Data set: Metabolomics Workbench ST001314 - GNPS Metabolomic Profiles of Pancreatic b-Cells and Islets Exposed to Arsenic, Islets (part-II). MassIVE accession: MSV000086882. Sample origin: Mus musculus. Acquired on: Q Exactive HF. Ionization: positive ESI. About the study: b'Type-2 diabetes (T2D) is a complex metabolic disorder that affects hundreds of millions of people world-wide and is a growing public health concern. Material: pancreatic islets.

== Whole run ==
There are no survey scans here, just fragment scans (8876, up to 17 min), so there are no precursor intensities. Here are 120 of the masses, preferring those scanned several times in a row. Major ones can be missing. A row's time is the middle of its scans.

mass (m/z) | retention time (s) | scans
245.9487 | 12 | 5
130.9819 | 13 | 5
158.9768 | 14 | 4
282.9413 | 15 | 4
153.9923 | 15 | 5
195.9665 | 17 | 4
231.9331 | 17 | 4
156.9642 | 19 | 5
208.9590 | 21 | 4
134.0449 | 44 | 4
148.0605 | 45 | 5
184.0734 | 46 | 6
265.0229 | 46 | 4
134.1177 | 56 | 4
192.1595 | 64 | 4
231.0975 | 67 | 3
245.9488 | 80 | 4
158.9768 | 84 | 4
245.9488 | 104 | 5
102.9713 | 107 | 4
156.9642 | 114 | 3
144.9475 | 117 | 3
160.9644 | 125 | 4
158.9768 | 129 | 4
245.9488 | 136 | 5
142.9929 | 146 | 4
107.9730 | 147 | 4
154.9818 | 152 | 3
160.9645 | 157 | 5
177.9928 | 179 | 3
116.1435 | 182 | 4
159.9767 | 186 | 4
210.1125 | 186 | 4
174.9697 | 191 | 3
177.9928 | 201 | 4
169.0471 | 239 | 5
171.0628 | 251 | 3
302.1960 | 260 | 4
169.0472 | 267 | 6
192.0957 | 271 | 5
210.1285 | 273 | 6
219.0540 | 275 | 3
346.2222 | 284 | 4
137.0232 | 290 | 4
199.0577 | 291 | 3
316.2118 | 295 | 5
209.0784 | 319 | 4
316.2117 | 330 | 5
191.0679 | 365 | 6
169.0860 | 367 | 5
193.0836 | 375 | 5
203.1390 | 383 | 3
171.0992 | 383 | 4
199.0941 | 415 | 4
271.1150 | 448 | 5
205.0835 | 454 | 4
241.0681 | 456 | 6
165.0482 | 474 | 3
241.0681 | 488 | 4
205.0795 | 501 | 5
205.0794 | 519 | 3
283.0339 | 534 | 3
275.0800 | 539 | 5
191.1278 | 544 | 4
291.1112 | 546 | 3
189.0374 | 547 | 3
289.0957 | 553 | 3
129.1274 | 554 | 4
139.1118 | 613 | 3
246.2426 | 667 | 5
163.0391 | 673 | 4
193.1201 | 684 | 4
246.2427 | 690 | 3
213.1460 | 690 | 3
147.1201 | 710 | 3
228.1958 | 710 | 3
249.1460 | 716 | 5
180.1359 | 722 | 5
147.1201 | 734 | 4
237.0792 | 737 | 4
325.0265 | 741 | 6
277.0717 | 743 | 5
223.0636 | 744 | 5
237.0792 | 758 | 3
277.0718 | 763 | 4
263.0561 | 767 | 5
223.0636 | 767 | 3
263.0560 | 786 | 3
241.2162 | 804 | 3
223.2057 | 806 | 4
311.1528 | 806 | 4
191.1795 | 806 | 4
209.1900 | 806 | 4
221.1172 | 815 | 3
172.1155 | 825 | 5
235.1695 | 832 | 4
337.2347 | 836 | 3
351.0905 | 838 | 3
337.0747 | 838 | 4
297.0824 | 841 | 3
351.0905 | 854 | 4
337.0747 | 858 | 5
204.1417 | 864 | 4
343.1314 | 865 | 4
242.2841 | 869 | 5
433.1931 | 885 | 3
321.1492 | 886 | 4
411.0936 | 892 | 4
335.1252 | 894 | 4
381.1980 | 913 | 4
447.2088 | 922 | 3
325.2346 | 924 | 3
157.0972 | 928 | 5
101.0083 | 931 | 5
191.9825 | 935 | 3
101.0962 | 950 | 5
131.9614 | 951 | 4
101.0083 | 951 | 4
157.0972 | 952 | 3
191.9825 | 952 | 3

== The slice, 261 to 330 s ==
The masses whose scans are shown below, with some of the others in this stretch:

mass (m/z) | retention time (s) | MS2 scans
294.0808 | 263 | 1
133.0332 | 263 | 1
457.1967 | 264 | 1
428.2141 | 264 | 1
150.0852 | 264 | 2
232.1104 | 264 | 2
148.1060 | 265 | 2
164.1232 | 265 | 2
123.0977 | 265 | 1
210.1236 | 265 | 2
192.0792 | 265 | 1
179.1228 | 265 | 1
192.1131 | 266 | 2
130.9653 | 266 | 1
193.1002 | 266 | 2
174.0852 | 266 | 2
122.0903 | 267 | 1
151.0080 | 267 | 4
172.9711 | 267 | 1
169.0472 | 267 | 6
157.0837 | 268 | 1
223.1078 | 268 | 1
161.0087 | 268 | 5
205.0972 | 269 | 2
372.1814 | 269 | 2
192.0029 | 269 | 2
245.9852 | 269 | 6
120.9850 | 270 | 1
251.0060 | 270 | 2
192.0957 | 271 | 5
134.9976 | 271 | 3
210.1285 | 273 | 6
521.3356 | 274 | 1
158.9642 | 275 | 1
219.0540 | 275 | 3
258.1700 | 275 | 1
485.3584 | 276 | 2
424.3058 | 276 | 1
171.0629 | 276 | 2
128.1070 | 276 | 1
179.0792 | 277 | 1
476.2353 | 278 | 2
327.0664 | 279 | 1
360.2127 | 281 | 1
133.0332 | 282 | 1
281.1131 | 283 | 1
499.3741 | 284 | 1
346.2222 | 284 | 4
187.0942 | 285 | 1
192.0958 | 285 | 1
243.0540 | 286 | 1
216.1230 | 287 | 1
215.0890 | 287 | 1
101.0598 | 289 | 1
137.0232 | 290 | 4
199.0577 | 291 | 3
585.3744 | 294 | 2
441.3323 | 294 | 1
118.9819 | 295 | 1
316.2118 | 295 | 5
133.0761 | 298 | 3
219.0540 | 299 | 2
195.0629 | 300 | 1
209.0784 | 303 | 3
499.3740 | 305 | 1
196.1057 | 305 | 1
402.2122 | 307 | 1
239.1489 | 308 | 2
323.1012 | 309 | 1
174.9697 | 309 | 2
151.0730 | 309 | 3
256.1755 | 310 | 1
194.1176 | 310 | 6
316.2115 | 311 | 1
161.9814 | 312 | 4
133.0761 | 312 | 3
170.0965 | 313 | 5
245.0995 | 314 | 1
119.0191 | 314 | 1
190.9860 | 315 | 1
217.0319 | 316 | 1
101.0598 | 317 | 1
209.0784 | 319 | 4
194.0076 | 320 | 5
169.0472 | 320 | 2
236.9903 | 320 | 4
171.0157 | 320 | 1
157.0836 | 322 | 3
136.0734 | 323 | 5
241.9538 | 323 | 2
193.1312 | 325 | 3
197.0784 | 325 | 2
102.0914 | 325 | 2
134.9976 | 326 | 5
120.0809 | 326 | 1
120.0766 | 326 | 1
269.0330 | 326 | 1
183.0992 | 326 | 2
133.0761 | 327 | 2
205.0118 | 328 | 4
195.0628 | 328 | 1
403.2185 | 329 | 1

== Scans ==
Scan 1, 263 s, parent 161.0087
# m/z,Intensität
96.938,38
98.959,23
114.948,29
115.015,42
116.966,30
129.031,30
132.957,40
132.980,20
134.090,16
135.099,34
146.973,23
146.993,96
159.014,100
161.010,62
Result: Not annotated.

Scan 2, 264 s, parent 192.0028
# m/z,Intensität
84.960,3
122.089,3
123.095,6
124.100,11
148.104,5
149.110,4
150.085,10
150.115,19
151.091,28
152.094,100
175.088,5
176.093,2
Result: Likely inorganic or metal-containing ion. This scan alone may not settle the call. Estimated probability 0.78.

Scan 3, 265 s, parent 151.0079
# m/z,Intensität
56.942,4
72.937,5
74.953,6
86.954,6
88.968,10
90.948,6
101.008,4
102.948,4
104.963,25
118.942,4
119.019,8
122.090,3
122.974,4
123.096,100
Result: Likely inorganic or metal-containing ion. Estimated probability 0.80.

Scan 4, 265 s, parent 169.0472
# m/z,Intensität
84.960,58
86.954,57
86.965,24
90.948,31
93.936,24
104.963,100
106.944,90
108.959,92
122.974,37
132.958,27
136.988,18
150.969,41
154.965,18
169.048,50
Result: Likely inorganic or metal-containing ion. Estimated probability 0.80.

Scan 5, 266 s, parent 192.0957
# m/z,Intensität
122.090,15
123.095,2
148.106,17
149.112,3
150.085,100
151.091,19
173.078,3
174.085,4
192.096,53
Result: Precursor loses C2H2O to 150.085, CO2 to 148.106.

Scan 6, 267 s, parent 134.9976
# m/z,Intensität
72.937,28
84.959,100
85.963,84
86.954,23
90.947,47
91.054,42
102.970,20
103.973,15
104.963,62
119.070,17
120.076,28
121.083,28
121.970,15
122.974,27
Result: Likely inorganic or metal-containing ion. Estimated probability 0.80.

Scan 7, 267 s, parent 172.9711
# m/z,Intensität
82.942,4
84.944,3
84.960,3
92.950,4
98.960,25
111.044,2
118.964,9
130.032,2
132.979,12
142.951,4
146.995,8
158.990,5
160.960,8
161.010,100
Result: Likely inorganic or metal-containing ion. Estimated probability 0.80.

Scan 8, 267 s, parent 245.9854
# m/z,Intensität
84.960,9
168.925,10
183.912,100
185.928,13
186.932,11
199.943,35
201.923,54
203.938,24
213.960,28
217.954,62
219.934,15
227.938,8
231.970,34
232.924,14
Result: Likely inorganic or metal-containing ion. Estimated probability 0.80.

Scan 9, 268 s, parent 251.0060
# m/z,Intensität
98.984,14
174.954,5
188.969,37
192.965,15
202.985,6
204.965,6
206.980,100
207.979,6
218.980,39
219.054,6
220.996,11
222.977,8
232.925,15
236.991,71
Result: Likely inorganic or metal-containing ion. Estimated probability 0.80.

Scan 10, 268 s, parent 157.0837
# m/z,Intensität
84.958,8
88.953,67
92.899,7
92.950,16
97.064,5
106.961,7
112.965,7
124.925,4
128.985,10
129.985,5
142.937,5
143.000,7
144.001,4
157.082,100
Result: Likely inorganic or metal-containing ion. This scan alone may not settle the call. Estimated probability 0.78.

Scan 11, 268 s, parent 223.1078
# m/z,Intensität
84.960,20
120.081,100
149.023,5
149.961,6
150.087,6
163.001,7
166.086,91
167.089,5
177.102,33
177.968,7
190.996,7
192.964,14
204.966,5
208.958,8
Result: [M+H]+ of C11H14N2O3; a weak lead is Glycyl-phenylalanine, NCC(=O)NC(Cc1ccccc1)C(=O)O or something close to it. Estimated probability 0.54. Class: Carboxylic acids and derivatives. This scan alone may not settle the call.
Fragment ions:
  177.102 C10H13N2O+ (loss of CH2O2)
  166.086 C9H12NO2+ (loss of C2H3NO)
  149.023 C8H5O3+ (loss of C3H10N2)
  120.081 C8H10N+

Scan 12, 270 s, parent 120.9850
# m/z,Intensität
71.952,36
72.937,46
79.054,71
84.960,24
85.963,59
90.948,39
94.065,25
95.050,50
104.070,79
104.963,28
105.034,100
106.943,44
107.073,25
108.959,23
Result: Unassigned.

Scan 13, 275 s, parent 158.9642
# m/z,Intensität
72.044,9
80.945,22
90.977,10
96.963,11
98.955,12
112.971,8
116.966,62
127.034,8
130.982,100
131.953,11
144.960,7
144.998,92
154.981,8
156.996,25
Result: Likely salt cluster ion. Estimated probability 0.80.

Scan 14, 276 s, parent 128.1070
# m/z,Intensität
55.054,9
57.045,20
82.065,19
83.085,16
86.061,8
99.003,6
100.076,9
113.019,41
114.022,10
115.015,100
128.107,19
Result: Best ion formula, uncertain: C7H14NO+. Much of the strong signal is not assigned to this ion.

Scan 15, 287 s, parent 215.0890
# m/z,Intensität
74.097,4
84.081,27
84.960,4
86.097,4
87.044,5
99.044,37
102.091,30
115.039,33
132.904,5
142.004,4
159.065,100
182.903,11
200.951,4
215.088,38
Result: Unknown.

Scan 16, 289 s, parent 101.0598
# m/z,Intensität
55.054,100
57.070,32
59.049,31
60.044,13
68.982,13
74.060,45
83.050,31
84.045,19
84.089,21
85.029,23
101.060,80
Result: [M+H]+ of C5H8O2; a weak lead is 5-valerolactone, O=C1CCCCO1 or something close to it. Estimated probability 0.53.
Chance of each structure for C5H8O2 [M+H]+:
  5-valerolactone, O=C1CCCCO1: 29%
  Gamma-Valerolactone, CC1CCC(=O)O1: 6%
  4-pentenoic acid, C=CCCC(=O)O: 4%
  other: 61%
Fragment ions:
  101.060 precursor
  85.029 C4H5O2+ (loss of CH4)
  83.050 C5H7O+ (loss of H2O)
  59.049 C3H7O+ (loss of C2H2O)
  57.070 C4H9+ (loss of CO2)
  55.054 C4H7+ (loss of CH2O2)

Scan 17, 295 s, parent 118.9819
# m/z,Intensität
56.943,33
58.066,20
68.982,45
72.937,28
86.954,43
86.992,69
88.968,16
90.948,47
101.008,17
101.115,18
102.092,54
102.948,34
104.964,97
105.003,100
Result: No confident match or formula.

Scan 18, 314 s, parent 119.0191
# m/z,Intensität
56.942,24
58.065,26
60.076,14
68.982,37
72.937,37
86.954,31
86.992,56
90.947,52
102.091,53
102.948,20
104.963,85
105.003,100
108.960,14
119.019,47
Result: Precursor loses CH4O to 86.992.

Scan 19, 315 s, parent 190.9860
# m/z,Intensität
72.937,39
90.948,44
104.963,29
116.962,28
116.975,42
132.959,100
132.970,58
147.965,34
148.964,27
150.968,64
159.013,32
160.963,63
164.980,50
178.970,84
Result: Likely inorganic or metal-containing ion. Estimated probability 0.80.

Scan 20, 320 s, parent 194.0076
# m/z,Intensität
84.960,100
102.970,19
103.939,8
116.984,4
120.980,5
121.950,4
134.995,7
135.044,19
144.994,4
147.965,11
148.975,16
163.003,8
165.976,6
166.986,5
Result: Likely inorganic or metal-containing ion. Estimated probability 0.80.

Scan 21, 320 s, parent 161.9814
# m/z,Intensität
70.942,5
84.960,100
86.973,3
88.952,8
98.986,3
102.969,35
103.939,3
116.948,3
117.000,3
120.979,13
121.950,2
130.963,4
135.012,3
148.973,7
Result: Likely inorganic or metal-containing ion. Estimated probability 0.80.

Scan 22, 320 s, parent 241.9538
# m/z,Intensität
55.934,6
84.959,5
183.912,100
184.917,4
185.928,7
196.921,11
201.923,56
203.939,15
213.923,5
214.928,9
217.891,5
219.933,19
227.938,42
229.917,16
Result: Likely inorganic or metal-containing ion. Estimated probability 0.80.

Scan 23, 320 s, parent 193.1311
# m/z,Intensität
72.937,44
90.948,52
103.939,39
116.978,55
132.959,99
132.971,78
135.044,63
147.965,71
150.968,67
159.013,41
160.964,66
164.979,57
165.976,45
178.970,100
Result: Likely inorganic or metal-containing ion. Estimated probability 0.80.

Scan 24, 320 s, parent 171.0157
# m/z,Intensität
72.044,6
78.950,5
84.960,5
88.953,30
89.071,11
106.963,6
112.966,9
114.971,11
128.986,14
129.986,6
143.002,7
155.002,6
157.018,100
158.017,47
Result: No confident match or formula.

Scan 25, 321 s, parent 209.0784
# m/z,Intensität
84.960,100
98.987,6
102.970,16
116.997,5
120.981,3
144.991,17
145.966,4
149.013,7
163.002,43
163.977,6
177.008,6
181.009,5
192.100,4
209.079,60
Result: Best ion formula, uncertain: C9H14NaO4+. The call may need more than this one scan. Much of the strong signal is not assigned to this ion.

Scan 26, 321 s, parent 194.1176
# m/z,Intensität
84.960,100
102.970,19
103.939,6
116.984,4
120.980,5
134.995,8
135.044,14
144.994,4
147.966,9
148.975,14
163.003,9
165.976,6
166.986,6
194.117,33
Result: Best ion formula, uncertain: C11H16NO2+. The call may need more than this one scan. Much of the strong signal is not assigned to this ion.

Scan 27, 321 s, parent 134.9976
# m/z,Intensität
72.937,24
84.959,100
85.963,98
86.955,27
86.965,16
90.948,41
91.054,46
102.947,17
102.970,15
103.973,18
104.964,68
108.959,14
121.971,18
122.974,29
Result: Likely inorganic or metal-containing ion. Estimated probability 0.80.

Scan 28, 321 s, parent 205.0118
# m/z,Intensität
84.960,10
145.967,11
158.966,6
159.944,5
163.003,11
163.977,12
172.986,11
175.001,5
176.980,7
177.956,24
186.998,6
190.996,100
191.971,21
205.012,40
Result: Likely inorganic or metal-containing ion. Estimated probability 0.80.

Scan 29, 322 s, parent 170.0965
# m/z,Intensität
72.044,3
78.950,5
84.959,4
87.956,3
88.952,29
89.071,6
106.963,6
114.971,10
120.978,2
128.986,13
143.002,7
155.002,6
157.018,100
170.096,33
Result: Best ion formula, uncertain: C12H12N+. Much of the strong signal is not assigned to this ion.

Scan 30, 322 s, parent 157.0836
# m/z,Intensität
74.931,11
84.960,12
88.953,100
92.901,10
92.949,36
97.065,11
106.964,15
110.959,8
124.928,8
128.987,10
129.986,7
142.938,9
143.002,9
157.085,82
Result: Unassigned.

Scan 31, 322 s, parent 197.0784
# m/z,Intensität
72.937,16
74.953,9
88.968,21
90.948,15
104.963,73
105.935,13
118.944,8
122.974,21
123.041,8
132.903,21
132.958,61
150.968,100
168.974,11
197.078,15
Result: Likely inorganic or metal-containing ion. Estimated probability 0.80.

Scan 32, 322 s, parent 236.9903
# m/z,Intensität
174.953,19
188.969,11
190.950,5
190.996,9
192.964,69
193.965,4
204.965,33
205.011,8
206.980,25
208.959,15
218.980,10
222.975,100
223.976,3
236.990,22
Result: Likely inorganic or metal-containing ion. Estimated probability 0.80.

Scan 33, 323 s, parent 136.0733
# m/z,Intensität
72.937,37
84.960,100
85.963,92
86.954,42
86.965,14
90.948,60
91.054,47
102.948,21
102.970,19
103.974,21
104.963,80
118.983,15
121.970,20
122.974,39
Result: Likely inorganic or metal-containing ion. Estimated probability 0.80.

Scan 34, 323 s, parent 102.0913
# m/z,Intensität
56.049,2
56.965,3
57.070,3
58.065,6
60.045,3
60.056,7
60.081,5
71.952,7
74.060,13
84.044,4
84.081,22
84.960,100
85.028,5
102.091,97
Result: Best ion formula, uncertain: C5H12NO+.

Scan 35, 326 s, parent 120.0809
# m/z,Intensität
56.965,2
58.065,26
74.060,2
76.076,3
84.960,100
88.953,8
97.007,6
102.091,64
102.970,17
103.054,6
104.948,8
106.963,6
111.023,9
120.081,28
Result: Composition C8H10N+; not identified further. Much of the strong signal is not assigned to this ion.

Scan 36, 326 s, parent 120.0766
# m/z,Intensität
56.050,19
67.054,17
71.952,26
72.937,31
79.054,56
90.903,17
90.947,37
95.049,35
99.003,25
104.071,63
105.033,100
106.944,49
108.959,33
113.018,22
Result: No confident match or formula.

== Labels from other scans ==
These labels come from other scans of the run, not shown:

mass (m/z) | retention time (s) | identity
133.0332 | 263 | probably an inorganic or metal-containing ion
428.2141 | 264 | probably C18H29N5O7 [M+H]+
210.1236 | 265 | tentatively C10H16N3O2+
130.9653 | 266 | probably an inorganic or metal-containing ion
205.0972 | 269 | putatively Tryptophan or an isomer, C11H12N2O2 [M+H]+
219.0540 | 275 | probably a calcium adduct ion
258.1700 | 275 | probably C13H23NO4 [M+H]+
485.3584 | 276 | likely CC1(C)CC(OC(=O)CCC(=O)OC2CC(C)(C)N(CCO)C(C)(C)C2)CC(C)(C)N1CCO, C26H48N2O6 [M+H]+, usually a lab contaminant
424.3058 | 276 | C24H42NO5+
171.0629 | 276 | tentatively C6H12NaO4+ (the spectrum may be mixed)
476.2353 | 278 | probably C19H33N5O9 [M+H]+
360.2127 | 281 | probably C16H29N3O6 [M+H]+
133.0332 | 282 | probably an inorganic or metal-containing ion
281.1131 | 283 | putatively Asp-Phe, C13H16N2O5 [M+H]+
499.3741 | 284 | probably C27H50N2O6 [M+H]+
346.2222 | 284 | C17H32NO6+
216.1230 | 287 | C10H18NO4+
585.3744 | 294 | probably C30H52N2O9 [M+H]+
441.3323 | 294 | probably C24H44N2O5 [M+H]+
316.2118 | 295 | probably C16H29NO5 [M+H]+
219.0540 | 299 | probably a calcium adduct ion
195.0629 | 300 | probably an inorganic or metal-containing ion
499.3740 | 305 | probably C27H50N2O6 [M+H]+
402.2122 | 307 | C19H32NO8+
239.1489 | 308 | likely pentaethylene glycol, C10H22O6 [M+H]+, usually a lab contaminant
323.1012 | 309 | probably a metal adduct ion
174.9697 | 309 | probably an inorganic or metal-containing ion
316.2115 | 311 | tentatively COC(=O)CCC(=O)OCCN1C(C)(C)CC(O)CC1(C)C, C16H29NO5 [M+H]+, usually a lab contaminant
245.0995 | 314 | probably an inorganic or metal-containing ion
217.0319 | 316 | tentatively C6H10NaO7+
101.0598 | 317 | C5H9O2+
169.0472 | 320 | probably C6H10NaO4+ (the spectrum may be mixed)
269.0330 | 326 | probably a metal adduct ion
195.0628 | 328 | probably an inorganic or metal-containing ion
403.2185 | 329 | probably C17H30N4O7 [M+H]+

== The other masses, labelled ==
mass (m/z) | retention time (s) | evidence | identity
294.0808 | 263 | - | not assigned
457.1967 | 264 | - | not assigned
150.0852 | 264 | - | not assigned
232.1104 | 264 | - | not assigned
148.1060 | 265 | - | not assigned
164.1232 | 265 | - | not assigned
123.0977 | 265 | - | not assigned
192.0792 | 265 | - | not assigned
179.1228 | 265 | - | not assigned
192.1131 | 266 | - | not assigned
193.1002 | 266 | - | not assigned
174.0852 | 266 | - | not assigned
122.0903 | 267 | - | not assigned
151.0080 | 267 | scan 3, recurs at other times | probably an inorganic or metal-containing ion (perhaps background, or a peak's tail)
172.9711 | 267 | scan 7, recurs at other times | probably an inorganic or metal-containing ion (perhaps background, or a peak's tail)
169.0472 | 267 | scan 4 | probably an inorganic or metal-containing ion
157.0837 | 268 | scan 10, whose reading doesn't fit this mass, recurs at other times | not assigned (perhaps background, or a peak's tail)
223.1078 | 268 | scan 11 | tentatively Glycyl-phenylalanine or an isomer, C11H14N2O3 [M+H]+
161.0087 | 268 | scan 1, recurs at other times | not assigned (perhaps background, or a peak's tail)
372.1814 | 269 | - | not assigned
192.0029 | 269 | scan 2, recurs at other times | probably an inorganic or metal-containing ion (perhaps background, or a peak's tail)
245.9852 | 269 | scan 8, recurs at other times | probably an inorganic or metal-containing ion (perhaps background, or a peak's tail)
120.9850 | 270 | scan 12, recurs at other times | not assigned (perhaps background, or a peak's tail)
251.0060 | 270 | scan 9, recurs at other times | probably an inorganic or metal-containing ion (perhaps background, or a peak's tail)
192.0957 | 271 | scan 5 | not assigned
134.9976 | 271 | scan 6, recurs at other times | probably an inorganic or metal-containing ion (perhaps background, or a peak's tail)
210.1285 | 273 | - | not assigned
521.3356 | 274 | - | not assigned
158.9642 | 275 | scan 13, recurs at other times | probably a salt cluster ion (perhaps background, or a peak's tail)
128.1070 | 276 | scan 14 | tentatively C7H14NO+ (the spectrum may be mixed)
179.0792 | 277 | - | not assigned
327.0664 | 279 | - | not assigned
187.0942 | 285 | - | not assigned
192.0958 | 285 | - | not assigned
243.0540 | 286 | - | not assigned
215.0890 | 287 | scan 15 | not assigned
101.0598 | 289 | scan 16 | tentatively 5-valerolactone or an isomer, C5H8O2 [M+H]+
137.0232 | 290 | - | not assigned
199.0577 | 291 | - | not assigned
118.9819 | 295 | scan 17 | not assigned
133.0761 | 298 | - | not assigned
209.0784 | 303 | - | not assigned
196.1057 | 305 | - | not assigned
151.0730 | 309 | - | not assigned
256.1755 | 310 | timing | probably [M+NH4]+ of the molecule that gives 239.1489 (likely pentaethylene glycol), usually a lab contaminant
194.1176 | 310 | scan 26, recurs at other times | tentatively C11H16NO2+ (the spectrum may be mixed) (perhaps background, or a peak's tail)
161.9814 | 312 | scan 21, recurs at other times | probably an inorganic or metal-containing ion (perhaps background, or a peak's tail)
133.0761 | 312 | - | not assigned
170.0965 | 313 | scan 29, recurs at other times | tentatively C12H12N+ (the spectrum may be mixed) (perhaps background, or a peak's tail)
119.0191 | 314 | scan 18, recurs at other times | not assigned (perhaps background, or a peak's tail)
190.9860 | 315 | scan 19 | probably an inorganic or metal-containing ion
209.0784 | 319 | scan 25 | tentatively C9H14NaO4+ (the spectrum may be mixed)
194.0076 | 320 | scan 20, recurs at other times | probably an inorganic or metal-containing ion (perhaps background, or a peak's tail)
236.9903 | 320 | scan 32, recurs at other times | probably an inorganic or metal-containing ion (perhaps background, or a peak's tail)
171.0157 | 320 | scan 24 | not assigned
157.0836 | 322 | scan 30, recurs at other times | not assigned (perhaps background, or a peak's tail)
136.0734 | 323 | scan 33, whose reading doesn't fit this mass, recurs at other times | not assigned (perhaps background, or a peak's tail)
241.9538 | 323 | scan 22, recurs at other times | probably an inorganic or metal-containing ion (perhaps background, or a peak's tail)
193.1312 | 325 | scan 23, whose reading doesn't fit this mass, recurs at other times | not assigned (perhaps background, or a peak's tail)
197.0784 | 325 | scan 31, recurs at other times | probably an inorganic or metal-containing ion (perhaps background, or a peak's tail)
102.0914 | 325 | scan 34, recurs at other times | tentatively C5H12NO+ (perhaps background, or a peak's tail)
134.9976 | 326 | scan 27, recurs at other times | probably an inorganic or metal-containing ion (perhaps background, or a peak's tail)
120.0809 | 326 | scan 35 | probably C8H10N+ (the spectrum may be mixed)
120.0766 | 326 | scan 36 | not assigned
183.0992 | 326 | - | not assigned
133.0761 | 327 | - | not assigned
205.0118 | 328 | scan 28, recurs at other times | probably an inorganic or metal-containing ion (perhaps background, or a peak's tail)

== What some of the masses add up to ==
- At 308 s, 2 masses probably come from one molecule, likely pentaethylene glycol (C10H22O6), usually a lab contaminant: 239.1489 [M+H]+ and 256.1755 [M+NH4]+.